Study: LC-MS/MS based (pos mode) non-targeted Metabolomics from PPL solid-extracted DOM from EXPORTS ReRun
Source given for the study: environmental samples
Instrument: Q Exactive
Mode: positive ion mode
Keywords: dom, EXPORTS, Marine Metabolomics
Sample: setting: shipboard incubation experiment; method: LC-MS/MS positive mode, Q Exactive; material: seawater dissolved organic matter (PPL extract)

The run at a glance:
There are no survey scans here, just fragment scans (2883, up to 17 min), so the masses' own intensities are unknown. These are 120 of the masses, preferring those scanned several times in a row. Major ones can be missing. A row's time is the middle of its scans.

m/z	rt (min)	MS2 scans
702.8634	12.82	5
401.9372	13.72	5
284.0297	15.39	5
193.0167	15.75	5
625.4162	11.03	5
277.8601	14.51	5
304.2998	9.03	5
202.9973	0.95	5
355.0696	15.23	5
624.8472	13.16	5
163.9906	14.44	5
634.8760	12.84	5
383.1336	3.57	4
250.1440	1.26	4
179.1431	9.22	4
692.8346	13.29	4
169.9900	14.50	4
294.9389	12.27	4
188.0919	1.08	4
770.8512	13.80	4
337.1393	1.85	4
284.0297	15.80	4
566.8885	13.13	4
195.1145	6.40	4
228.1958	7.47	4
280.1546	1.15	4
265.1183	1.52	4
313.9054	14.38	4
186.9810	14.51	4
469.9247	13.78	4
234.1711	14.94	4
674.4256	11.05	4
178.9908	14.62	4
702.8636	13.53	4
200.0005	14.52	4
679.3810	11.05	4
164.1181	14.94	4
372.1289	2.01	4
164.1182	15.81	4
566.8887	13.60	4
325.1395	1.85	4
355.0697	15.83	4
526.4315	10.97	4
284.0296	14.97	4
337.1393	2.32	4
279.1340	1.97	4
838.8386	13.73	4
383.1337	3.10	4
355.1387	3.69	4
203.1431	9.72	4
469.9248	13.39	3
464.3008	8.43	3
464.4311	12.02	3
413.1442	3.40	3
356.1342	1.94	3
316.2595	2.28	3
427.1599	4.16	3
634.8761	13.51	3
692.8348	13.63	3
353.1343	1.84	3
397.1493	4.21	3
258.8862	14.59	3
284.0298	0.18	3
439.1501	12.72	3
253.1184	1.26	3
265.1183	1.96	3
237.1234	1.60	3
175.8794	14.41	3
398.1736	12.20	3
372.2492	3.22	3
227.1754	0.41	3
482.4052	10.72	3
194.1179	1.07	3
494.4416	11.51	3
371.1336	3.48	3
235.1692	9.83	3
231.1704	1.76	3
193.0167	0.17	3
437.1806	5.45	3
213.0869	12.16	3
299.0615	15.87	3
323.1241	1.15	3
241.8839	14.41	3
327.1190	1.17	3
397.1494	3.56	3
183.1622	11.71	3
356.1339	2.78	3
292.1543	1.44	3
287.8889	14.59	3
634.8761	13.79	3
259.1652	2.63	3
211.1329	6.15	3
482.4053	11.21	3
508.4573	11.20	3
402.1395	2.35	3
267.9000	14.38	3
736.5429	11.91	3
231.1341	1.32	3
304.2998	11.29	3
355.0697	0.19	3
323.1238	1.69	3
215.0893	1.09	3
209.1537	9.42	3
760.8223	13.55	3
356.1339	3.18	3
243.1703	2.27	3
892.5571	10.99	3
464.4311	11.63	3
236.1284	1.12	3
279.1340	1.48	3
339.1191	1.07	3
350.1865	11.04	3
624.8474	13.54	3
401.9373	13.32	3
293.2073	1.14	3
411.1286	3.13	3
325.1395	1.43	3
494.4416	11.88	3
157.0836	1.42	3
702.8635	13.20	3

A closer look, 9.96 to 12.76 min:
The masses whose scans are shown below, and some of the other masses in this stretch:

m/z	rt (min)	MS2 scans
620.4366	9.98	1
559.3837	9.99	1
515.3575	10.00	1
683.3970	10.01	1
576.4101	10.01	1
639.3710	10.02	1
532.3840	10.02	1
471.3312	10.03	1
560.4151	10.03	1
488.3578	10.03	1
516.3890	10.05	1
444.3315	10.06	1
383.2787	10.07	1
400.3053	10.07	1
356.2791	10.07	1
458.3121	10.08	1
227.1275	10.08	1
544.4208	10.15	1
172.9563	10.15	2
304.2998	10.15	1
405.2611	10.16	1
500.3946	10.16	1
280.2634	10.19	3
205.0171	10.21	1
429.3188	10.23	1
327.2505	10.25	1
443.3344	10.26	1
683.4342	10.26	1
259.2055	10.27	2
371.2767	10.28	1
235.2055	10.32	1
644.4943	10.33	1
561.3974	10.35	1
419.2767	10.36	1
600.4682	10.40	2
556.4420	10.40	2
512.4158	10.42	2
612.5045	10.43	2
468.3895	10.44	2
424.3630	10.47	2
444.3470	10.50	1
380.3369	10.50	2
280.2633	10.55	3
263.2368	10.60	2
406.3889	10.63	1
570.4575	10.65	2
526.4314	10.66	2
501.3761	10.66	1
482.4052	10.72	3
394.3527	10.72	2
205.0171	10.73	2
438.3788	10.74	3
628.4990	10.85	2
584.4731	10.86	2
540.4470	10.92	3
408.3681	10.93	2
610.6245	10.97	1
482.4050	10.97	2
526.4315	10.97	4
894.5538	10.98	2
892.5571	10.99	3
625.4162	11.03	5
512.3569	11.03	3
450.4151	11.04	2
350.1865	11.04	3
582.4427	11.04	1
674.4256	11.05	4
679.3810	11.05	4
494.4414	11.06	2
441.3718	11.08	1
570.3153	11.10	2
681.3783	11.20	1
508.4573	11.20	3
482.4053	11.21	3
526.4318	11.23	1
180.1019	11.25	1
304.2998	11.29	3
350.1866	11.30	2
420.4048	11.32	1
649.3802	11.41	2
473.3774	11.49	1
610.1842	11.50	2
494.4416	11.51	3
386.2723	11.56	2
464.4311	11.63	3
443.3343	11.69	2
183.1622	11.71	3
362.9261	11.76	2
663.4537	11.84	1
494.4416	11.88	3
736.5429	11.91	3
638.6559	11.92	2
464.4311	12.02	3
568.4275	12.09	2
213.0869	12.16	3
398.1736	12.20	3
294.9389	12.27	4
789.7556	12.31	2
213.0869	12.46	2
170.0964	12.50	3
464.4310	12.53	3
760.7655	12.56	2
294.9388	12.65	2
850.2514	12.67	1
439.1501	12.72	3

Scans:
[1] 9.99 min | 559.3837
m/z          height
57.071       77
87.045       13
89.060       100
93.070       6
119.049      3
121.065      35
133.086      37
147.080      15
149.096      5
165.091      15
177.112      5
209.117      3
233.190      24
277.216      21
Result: [M+H]+ of C30H54O9, probably Anapoe-X-114, CC(C)(C)CC(C)(C)c1ccc(OCCOCCOCCOCCOCCOCCOCCOCCO)cc1. Likely class: Benzene and substituted derivatives.
Peak formulas, by exact mass: 277.216 C18H29O2+ (piece *CCOCCOc1ccc(C(C)(C)CC(C)(C)C)cc1) | 233.190 C16H25O+ (piece *CCOc1ccc(C(C)(C)CC(C)(C)C)cc1) | 177.112 C8H17O4+ (piece *CCOCCOCCOCCO) | 165.091 C10H13O2+ | 149.096 C10H13O+ | 147.080 C10H11O+ | 133.086 C6H13O3+ (piece *CCOCCOCCO) | 121.065 C8H9O+ | 93.070 C7H9+ | 89.060 C4H9O2+ (piece *CCOCCO) | 87.045 C4H7O2+ | 57.071 C4H9+ (piece *C(C)(C)C)
Structure candidates for C30H54O9 [M+H]+, most likely first: Anapoe-X-114, CC(C)(C)CC(C)(C)c1ccc(OCCOCCOCCOCCOCCOCCOCCOCCO)cc1 0.70 | none of these 0.30

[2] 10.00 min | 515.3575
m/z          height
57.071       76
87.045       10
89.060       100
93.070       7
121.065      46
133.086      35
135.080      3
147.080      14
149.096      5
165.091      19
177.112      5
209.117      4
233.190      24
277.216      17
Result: [M+H]+ of C28H50O8, probably CC(C)(C)CC(C)(C)c1ccc(OCCOCCOCCOCCOCCOCCOCCO)cc1. Likely class: Benzene and substituted derivatives.
Peak formulas, by exact mass: 233.190 C16H25O+ (piece *CCOc1ccc(C(C)(C)CC(C)(C)C)cc1) | 209.117 C12H17O3+ | 165.091 C10H13O2+ | 149.096 C10H13O+ | 147.080 C10H11O+ | 121.065 C8H9O+ | 93.070 C7H9+ | 87.045 C4H7O2+ | 57.071 C4H9+ (piece *C(C)(C)C)
Structure candidates for C28H50O8 [M+H]+, most likely first: CC(C)(C)CC(C)(C)c1ccc(OCCOCCOCCOCCOCCOCCOCCO)cc1 0.72 | none of these 0.28

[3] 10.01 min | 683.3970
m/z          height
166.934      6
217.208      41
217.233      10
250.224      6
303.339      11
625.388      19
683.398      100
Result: Ion formula C34H60NaO12+; adduct and structure open. This ion alone may not settle the call.

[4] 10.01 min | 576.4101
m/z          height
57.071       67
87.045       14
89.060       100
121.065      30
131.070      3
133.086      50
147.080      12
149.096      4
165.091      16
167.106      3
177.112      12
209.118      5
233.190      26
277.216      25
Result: Appears at about the same time as scan 1, and the two masses fit one molecule, C30H54O9, as [M+H]+ there and [M+NH4]+ here. Tentatively Anapoe-X-114, CC(C)(C)CC(C)(C)c1ccc(OCCOCCOCCOCCOCCOCCOCCOCCO)cc1 (C30H54O9, [M+NH4]+).
Peak formulas, by exact mass: 277.216 C18H29O2+ | 233.190 C16H25O+ | 209.118 C12H17O3+ | 177.112 C8H17O4+ | 165.091 C10H13O2+ | 147.080 C10H11O+ | 133.086 C6H13O3+ | 121.065 C8H9O+ | 89.060 C4H9O2+ | 87.045 C4H7O2+ | 57.071 C4H9+
Structure candidates for C30H54O9 [M+NH4]+, most likely first: Anapoe-X-114, CC(C)(C)CC(C)(C)c1ccc(OCCOCCOCCOCCOCCOCCOCCOCCO)cc1 0.53 | CCCCCCCCc1ccc(OCCOCCOCCOCCOCCOCCOCCOCCO)cc1 0.11 | none of these 0.36

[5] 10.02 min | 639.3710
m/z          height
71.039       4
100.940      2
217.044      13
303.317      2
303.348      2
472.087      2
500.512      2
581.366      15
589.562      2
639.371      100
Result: Ion formula C32H56NaO11+; adduct and structure open. This ion alone may not settle the call.

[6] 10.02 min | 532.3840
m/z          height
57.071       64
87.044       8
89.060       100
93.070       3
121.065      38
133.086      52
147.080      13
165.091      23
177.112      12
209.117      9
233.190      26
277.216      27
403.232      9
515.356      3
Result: Comes out with scan 2, and together they fit one molecule, C28H50O8, as [M+H]+ there and [M+NH4]+ here. [M+NH4]+ of C28H50O8, probably CC(C)(C)CC(C)(C)c1ccc(OCCOCCOCCOCCOCCOCCOCCO)cc1. Likely class: Benzene and substituted derivatives.
Peak formulas, by exact mass: 277.216 C18H29O2+ (piece *CCOCCOc1ccc(C(C)(C)CC(C)(C)C)cc1) | 233.190 C16H25O+ (piece *CCOc1ccc(C(C)(C)CC(C)(C)C)cc1) | 209.117 C12H17O3+ | 165.091 C10H13O2+ | 147.080 C10H11O+ | 121.065 C8H9O+ | 87.044 C4H7O2+ | 57.071 C4H9+ (piece *C(C)(C)C)
Structure candidates for C28H50O8 [M+NH4]+, most likely first: CC(C)(C)CC(C)(C)c1ccc(OCCOCCOCCOCCOCCOCCOCCO)cc1 0.78 | none of these 0.22

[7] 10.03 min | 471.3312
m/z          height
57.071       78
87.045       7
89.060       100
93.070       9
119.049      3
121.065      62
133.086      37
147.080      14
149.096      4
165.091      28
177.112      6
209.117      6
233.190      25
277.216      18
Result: [M+H]+ of C26H46O7, probably CC(C)(C)CC(C)(C)c1ccc(OCCOCCOCCOCCOCCOCCO)cc1. Likely class: Benzene and substituted derivatives.
Peak formulas, by exact mass: 277.216 C18H29O2+ (piece *CCOCCOc1ccc(C(C)(C)CC(C)(C)C)cc1) | 233.190 C16H25O+ (piece *CCOc1ccc(C(C)(C)CC(C)(C)C)cc1) | 209.117 C12H17O3+ | 165.091 C10H13O2+ | 149.096 C10H13O+ | 147.080 C10H11O+ | 121.065 C8H9O+ | 93.070 C7H9+ | 87.045 C4H7O2+ | 57.071 C4H9+ (piece *C(C)(C)C)
Structure candidates for C26H46O7 [M+H]+, most likely first: CC(C)(C)CC(C)(C)c1ccc(OCCOCCOCCOCCOCCOCCO)cc1 0.77 | none of these 0.23

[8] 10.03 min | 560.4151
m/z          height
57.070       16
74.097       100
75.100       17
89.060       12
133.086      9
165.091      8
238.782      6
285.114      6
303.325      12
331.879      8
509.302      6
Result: Formula candidates: C30H58NO8+, score 0.59. Under C30H58NO8+: assigned ions: 165.091 C10H13O2+, 74.097 C4H12N+, 57.070 C4H9+. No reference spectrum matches.

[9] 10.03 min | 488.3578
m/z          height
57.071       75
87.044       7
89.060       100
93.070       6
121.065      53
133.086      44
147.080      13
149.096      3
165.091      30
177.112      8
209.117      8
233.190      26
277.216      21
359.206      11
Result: Comes out with scan 7, and together they fit one molecule, C26H46O7, as [M+H]+ there and [M+NH4]+ here. [M+NH4]+ of C26H46O7, probably CC(C)(C)CC(C)(C)c1ccc(OCCOCCOCCOCCOCCOCCO)cc1. Likely class: Benzene and substituted derivatives.
Peak formulas, by exact mass: 359.206 C18H31O7+ (piece *c1ccc(OCCOCCOCCOCCOCCOCCO)cc1) | 233.190 C16H25O+ (piece *CCOc1ccc(C(C)(C)CC(C)(C)C)cc1) | 209.117 C12H17O3+ | 165.091 C10H13O2+ | 147.080 C10H11O+ | 121.065 C8H9O+ | 93.070 C7H9+ | 87.044 C4H7O2+ | 57.071 C4H9+ (piece *C(C)(C)C)
Structure candidates for C26H46O7 [M+NH4]+, most likely first: CC(C)(C)CC(C)(C)c1ccc(OCCOCCOCCOCCOCCOCCO)cc1 0.78 | none of these 0.22

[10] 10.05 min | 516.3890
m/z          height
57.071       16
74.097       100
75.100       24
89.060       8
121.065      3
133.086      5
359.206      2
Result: Best ion formula, uncertain: C28H54NO7+.
Peak formulas, by exact mass: 57.071 C4H9+

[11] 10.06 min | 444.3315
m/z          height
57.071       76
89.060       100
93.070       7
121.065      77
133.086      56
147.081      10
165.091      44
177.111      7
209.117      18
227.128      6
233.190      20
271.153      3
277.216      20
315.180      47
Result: [M+NH4]+ of C24H42O6, probably CC(C)(C)CC(C)(C)c1ccc(OCCOCCOCCOCCOCCO)cc1. Likely class: Benzene and substituted derivatives.
Peak formulas, by exact mass: 233.190 C16H25O+ (piece *CCOc1ccc(C(C)(C)CC(C)(C)C)cc1) | 227.128 C12H19O4+ | 209.117 C12H17O3+ | 165.091 C10H13O2+ | 147.081 C10H11O+ | 121.065 C8H9O+ | 93.070 C7H9+ | 57.071 C4H9+ (piece *C(C)(C)C)
Structure candidates for C24H42O6 [M+NH4]+, most likely first: CC(C)(C)CC(C)(C)c1ccc(OCCOCCOCCOCCOCCO)cc1 0.77 | none of these 0.23

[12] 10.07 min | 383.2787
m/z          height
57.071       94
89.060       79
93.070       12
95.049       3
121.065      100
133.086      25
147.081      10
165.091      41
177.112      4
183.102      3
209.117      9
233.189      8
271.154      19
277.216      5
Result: [M+H]+ of C22H38O5, probably Triton X-45(n=4), CC(C)(C)CC(C)(C)c1ccc(OCCOCCOCCOCCO)cc1. Likely class: Benzene and substituted derivatives.
Peak formulas, by exact mass: 271.154 C14H23O5+ (piece *c1ccc(OCCOCCOCCOCCO)cc1) | 165.091 C10H13O2+ | 147.081 C10H11O+ | 121.065 C8H9O+ | 93.070 C7H9+ | 57.071 C4H9+ (piece *C(C)(C)C)
Structure candidates for C22H38O5 [M+H]+, most likely first: Triton X-45(n=4), CC(C)(C)CC(C)(C)c1ccc(OCCOCCOCCOCCO)cc1 0.77 | none of these 0.23

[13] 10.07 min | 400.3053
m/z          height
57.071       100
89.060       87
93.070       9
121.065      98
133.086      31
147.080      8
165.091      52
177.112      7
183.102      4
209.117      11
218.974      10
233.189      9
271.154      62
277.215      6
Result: Appears at about the same time as scan 12, and the two masses fit one molecule, C22H38O5, as [M+H]+ there and [M+NH4]+ here. [M+NH4]+ of C22H38O5, probably Triton X-45(n=4), CC(C)(C)CC(C)(C)c1ccc(OCCOCCOCCOCCO)cc1. Likely class: Benzene and substituted derivatives.
Peak formulas, by exact mass: 209.117 C12H17O3+ | 165.091 C10H13O2+ | 147.080 C10H11O+ | 121.065 C8H9O+ | 93.070 C7H9+ | 57.071 C4H9+ (piece *C(C)(C)C)
Structure candidates for C22H38O5 [M+NH4]+, most likely first: Triton X-45(n=4), CC(C)(C)CC(C)(C)c1ccc(OCCOCCOCCOCCO)cc1 0.79 | none of these 0.21

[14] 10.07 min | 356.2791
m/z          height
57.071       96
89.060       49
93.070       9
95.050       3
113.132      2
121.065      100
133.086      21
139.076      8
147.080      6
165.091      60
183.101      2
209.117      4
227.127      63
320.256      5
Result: [M+NH4]+ of C20H34O4, probably CC(C)(C)CC(C)(C)c1ccc(OCCOCCOCCO)cc1. Likely class: Benzene and substituted derivatives.
Peak formulas, by exact mass: 227.127 C12H19O4+ (piece *c1ccc(OCCOCCOCCO)cc1) | 165.091 C10H13O2+ | 147.080 C10H11O+ | 139.076 C8H11O2+ | 121.065 C8H9O+ | 93.070 C7H9+ | 57.071 C4H9+ (piece *C(C)(C)C)
Structure candidates for C20H34O4 [M+NH4]+, most likely first: CC(C)(C)CC(C)(C)c1ccc(OCCOCCOCCO)cc1 0.73 | none of these 0.27

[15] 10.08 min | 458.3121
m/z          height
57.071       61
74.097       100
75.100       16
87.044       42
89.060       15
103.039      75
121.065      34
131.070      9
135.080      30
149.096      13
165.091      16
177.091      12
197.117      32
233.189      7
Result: Best ion formula, uncertain: C24H44NO7+.
Peak formulas, by exact mass: 197.117 C11H17O3+ | 177.091 C11H13O2+ | 165.091 C10H13O2+ | 149.096 C10H13O+ | 135.080 C9H11O+ | 131.070 C6H11O3+ | 121.065 C8H9O+ | 103.039 C4H7O3+ | 87.044 C4H7O2+ | 57.071 C4H9+

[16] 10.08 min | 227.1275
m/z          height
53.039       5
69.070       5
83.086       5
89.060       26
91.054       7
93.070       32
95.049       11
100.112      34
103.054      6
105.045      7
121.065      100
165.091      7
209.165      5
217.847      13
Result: Tentatively 2-[2-(2-phenoxyethoxy)ethoxy]ethanol, OCCOCCOCCOc1ccccc1 (C12H18O4, [M+H]+). Likely class: Phenol ethers.
Peak formulas, by exact mass: 165.091 C10H13O2+ | 121.065 C8H9O+ | 103.054 C8H7+ | 95.049 C6H7O+ | 93.070 C7H9+ | 91.054 C7H7+ | 89.060 C4H9O2+ | 83.086 C6H11+ | 69.070 C5H9+ | 53.039 C4H5+
Structure candidates for C12H18O4 [M+H]+, most likely first: 2-[2-(2-phenoxyethoxy)ethoxy]ethanol, OCCOCCOCCOc1ccccc1 0.63 | none of these 0.37

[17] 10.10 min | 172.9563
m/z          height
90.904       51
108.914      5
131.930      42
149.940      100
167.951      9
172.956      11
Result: Reads as inorganic or metal-containing ion.

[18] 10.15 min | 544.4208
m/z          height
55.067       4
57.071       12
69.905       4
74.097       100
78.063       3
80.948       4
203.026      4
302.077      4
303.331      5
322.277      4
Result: Formula candidates: C30H58NO7+, score 0.52. Under C30H58NO7+: fragment formulas: 74.097 C4H12N+, 57.071 C4H9+. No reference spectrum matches.

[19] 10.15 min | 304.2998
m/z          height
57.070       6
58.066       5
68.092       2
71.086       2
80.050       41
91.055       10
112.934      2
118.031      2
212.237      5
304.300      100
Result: Tentatively Benzododecinium, CCCCCCCCCCCC[N+](C)(C)Cc1ccccc1 or a related isomer (C21H38N, [M]+).
Peak formulas, by exact mass: 304.300 C21H38N+ (precursor) | 212.237 C14H30N+ | 91.055 C7H7+ | 80.050 C5H6N+ | 71.086 C5H11+ | 58.066 C3H8N+ | 57.070 C4H9+

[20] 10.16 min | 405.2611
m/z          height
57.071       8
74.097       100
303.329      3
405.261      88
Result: Best ion formula, uncertain: C22H38NaO5+. This ion alone may not settle the call. Some main peaks are unassigned, so the spectrum may be mixed.

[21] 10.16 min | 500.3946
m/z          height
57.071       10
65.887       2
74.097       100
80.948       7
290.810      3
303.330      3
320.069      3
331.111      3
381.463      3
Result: By mass alone: 74.097 C4H12N+. Formula candidates: C28H54NO6+, score 0.45. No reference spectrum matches.

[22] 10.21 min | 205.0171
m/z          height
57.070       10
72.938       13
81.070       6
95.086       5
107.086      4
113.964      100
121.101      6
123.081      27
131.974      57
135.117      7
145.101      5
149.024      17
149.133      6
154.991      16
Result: Reads as inorganic or metal-containing ion.

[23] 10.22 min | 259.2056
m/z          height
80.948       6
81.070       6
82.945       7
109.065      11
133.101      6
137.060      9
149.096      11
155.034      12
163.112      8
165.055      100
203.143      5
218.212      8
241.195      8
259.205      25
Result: Best ion formula, uncertain: C18H27O+. Some main peaks are unassigned, so the spectrum may be mixed.

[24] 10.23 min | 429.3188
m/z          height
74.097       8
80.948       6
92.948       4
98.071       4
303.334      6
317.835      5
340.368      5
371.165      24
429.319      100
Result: Ion formula C22H46NaO6+; adduct and structure open. This ion alone may not settle the call.

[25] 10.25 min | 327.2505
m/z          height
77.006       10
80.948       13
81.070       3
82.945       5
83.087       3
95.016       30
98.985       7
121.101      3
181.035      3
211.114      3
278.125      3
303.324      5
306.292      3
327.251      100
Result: Ion formula C17H36NaO4+; adduct and structure open. This ion alone may not settle the call.

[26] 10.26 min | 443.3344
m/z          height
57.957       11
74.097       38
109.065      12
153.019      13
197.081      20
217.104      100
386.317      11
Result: By mass alone: 109.065 C7H9O+, 74.097 C4H12N+. Formula: undetermined. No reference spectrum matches.

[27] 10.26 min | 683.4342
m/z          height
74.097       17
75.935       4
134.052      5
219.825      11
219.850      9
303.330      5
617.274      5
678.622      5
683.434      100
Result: Ion formula C35H64NaO11+; adduct and structure open. This ion alone may not settle the call.

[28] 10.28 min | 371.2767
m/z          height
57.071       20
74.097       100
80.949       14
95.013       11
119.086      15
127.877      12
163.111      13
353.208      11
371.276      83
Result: Ion formula C19H40NaO5+; adduct and structure open. This ion alone may not settle the call.

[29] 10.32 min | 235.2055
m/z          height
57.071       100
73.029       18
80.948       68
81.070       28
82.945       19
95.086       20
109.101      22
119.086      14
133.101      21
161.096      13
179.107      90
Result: Ion formula C16H27O+; adduct and structure open.

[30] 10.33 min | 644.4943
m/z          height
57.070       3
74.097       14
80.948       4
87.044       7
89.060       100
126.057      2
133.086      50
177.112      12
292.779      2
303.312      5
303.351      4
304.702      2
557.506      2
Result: Tentatively CCCCCCCCCCCCOCCOCCOCCOCCOCCOCCOCCOCCOCCOCCO or a related isomer (C32H66O11, [M+NH4]+). Likely class: Organooxygen compounds.
Peak formulas, by exact mass: 177.112 C8H17O4+ | 133.086 C6H13O3+ | 89.060 C4H9O2+ | 87.044 C4H7O2+

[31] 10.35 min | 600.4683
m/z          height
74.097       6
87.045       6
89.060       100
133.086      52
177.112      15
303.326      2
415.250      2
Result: [M+NH4]+ of C30H62O10; probably Polidocanol, CCCCCCCCCCCCOCCOCCOCCOCCOCCOCCOCCOCCOCCO or a near isomer. Likely class: Organooxygen compounds.
Peak formulas, by exact mass: 177.112 C8H17O4+ | 133.086 C6H13O3+ | 89.060 C4H9O2+ | 87.045 C4H7O2+

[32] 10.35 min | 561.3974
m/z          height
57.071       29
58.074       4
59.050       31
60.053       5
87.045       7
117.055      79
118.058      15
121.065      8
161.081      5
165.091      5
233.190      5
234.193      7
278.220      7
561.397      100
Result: Tentatively Octaethylene glycol monododecyl ether, CCCCCCCCCCCCOCCOCCOCCOCCOCCOCCOCCOCCO or a related isomer (C28H58O9, [M+Na]+). Likely class: Organooxygen compounds. This ion alone may not settle the call.
Peak formulas, by exact mass: 561.397 C28H58NaO9+ (precursor) | 233.190 C16H25O+ | 165.091 C10H13O2+ | 161.081 C7H13O4+ | 121.065 C8H9O+ | 117.055 C5H9O3+ | 87.045 C4H7O2+ | 59.050 C3H7O+ | 57.071 C4H9+

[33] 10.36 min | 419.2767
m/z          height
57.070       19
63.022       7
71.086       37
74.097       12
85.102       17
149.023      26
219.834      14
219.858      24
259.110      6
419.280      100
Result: By mass alone: 85.102 C6H13+, 74.097 C4H12N+, 71.086 C5H11+, 57.070 C4H9+. Formula: undetermined. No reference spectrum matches.

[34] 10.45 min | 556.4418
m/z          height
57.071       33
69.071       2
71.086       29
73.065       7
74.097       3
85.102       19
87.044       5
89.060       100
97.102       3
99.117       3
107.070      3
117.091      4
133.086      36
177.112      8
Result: Comes out with scan 32, and the two masses fit one molecule, C28H58O9, as [M+Na]+ there and [M+NH4]+ here. [M+NH4]+ of C28H58O9; probably Octaethylene glycol monododecyl ether, CCCCCCCCCCCCOCCOCCOCCOCCOCCOCCOCCOCCO or a near isomer. Likely class: Organooxygen compounds.
Peak formulas, by exact mass: 177.112 C8H17O4+ | 133.086 C6H13O3+ | 89.060 C4H9O2+ | 87.044 C4H7O2+ | 85.102 C6H13+ | 73.065 C4H9O+ | 71.086 C5H11+ | 57.071 C4H9+

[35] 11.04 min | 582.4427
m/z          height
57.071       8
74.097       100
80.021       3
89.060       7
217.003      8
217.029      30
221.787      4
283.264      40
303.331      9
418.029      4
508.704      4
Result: By mass alone: 89.060 C4H9O2+, 74.097 C4H12N+. Formula: undetermined. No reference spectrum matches.

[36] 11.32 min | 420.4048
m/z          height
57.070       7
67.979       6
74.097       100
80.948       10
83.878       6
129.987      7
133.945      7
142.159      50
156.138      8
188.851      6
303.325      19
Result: By mass alone: 142.159 C9H20N+, 74.097 C4H12N+, 57.070 C4H9+. Formula: undetermined. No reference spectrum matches.

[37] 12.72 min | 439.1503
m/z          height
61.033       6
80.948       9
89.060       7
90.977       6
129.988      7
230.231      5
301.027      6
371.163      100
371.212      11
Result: By mass alone: 89.060 C4H9O2+. Formula candidates: C26H24NaO5+, score 0.10. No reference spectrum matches.

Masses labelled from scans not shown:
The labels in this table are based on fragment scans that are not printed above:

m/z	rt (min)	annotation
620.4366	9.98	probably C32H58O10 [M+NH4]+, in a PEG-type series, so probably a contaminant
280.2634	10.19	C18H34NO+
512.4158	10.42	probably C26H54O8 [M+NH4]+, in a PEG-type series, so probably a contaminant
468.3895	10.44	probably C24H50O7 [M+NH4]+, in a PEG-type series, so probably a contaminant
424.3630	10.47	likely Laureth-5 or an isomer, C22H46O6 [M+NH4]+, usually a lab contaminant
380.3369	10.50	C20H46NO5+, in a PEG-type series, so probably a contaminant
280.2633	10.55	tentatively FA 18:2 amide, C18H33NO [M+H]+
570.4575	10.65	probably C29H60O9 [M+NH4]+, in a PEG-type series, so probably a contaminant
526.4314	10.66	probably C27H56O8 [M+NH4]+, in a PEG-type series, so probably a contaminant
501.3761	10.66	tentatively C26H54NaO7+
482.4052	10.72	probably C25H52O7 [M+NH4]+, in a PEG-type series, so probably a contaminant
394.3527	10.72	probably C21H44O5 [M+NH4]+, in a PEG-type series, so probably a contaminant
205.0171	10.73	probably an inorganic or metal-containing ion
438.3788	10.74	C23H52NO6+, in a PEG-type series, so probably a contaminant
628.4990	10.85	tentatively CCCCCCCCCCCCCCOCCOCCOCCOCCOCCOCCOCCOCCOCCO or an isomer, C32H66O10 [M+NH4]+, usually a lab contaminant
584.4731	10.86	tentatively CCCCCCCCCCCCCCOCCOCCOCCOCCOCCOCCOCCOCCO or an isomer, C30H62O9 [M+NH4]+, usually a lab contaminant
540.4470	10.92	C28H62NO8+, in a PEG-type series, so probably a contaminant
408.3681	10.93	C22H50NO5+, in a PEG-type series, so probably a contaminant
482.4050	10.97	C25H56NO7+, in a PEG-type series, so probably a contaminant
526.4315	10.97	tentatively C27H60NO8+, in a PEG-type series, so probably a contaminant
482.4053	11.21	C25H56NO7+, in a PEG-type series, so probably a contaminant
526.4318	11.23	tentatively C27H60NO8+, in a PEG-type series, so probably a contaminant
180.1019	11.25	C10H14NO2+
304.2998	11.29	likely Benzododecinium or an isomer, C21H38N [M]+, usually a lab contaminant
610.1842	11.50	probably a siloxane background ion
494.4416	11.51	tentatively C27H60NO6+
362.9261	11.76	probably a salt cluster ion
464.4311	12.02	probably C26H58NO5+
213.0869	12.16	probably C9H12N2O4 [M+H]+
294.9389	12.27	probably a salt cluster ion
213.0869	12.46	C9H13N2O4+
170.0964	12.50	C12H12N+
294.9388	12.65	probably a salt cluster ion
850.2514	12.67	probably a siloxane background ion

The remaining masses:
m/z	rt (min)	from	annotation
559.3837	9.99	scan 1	likely Anapoe-X-114, C30H54O9 [M+H]+, usually a lab contaminant
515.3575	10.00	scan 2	likely CC(C)(C)CC(C)(C)c1ccc(OCCOCCOCCOCCOCCOCCOCCO)cc1, C28H50O8 [M+H]+, usually a lab contaminant
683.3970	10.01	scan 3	probably C34H60NaO12+
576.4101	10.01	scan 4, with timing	probably [M+NH4]+ of the molecule that gives 559.3837 (likely Anapoe-X-114), usually a lab contaminant
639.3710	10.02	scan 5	probably C32H56NaO11+
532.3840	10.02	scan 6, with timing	probably [M+NH4]+ of the molecule that gives 515.3575 (C28H50O8), usually a lab contaminant
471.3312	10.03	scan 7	likely CC(C)(C)CC(C)(C)c1ccc(OCCOCCOCCOCCOCCOCCO)cc1, C26H46O7 [M+H]+, usually a lab contaminant
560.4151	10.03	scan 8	no label
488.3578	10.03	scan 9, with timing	probably [M+NH4]+ of the molecule that gives 471.3312 (C26H46O7), usually a lab contaminant
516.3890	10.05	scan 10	tentatively C28H54NO7+
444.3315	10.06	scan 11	likely CC(C)(C)CC(C)(C)c1ccc(OCCOCCOCCOCCOCCO)cc1, C24H42O6 [M+NH4]+, usually a lab contaminant
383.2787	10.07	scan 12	likely Triton X-45(n=4), C22H38O5 [M+H]+, usually a lab contaminant
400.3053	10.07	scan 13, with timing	probably [M+NH4]+ of the molecule that gives 383.2787 (likely Triton X-45(n=4)), usually a lab contaminant
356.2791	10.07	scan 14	likely CC(C)(C)CC(C)(C)c1ccc(OCCOCCOCCO)cc1, C20H34O4 [M+NH4]+, usually a lab contaminant
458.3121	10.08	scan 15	tentatively C24H44NO7+
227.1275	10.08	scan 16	tentatively 2-[2-(2-phenoxyethoxy)ethoxy]ethanol, C12H18O4 [M+H]+, usually a lab contaminant
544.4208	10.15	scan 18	no label
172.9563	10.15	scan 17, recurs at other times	probably an inorganic or metal-containing ion (perhaps background, or a peak's tail)
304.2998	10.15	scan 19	tentatively Benzododecinium or an isomer, C21H38N [M]+, usually a lab contaminant
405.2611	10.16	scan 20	tentatively C22H38NaO5+ (the spectrum may be mixed)
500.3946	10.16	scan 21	no label
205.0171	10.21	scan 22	probably an inorganic or metal-containing ion
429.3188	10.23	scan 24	probably C22H46NaO6+
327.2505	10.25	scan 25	probably C17H36NaO4+
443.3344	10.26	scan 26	no label
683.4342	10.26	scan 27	probably C35H64NaO11+
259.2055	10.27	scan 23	tentatively C18H27O+ (the spectrum may be mixed)
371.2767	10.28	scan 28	probably C19H40NaO5+
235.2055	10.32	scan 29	probably C16H27O+
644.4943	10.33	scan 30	tentatively CCCCCCCCCCCCOCCOCCOCCOCCOCCOCCOCCOCCOCCOCCO or an isomer, C32H66O11 [M+NH4]+, usually a lab contaminant
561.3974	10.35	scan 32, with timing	probably [M+Na]+ of the molecule that gives 556.4420 (likely Octaethylene glycol monododecyl ether or an isomer), usually a lab contaminant
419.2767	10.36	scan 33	no label
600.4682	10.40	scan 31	likely Polidocanol or an isomer, C30H62O10 [M+NH4]+, usually a lab contaminant
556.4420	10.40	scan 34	likely Octaethylene glycol monododecyl ether or an isomer, C28H58O9 [M+NH4]+, usually a lab contaminant
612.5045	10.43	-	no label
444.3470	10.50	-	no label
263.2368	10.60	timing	probably [M+H-NH3]+ of the molecule that gives 280.2633 (tentatively FA 18:2 amide)
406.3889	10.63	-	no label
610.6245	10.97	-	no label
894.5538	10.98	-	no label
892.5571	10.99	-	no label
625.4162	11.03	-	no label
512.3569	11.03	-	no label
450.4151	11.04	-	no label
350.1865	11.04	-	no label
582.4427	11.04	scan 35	no label
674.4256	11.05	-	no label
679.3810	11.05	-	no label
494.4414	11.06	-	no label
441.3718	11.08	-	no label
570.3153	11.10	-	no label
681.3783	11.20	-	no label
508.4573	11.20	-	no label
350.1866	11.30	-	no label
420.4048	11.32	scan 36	no label
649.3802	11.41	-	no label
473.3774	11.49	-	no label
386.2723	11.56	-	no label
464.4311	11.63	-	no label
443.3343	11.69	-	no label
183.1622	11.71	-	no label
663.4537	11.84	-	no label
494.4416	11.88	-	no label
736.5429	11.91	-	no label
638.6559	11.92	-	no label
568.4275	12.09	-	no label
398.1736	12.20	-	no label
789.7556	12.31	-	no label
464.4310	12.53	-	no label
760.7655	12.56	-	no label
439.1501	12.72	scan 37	no label

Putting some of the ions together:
- At 9.99 min, 2 masses probably come from one molecule, likely Anapoe-X-114 (C30H54O9), usually a lab contaminant: 559.3837 [M+H]+ and 576.4101 [M+NH4]+.
- At 10.00 min, 2 masses probably come from one molecule, likely CC(C)(C)CC(C)(C)c1ccc(OCCOCCOCCOCCOCCOCCOCCO)cc1 (C28H50O8), usually a lab contaminant: 515.3575 [M+H]+ and 532.3840 [M+NH4]+.
- At 10.03 min, 2 masses probably come from one molecule, likely CC(C)(C)CC(C)(C)c1ccc(OCCOCCOCCOCCOCCOCCO)cc1 (C26H46O7), usually a lab contaminant: 471.3312 [M+H]+ and 488.3578 [M+NH4]+.
- At 10.07 min, 2 masses probably come from one molecule, likely Triton X-45(n=4) (C22H38O5), usually a lab contaminant: 383.2787 [M+H]+ and 400.3053 [M+NH4]+.
- At 10.40 min, 2 masses probably come from one molecule, likely Octaethylene glycol monododecyl ether or an isomer (C28H58O9), usually a lab contaminant: 556.4420 [M+NH4]+ and 561.3974 [M+Na]+.
- At 10.55 min, 2 masses probably come from one molecule, tentatively FA 18:2 amide (C18H33NO): 280.2633 [M+H]+ and 263.2368 [M+H-NH3]+.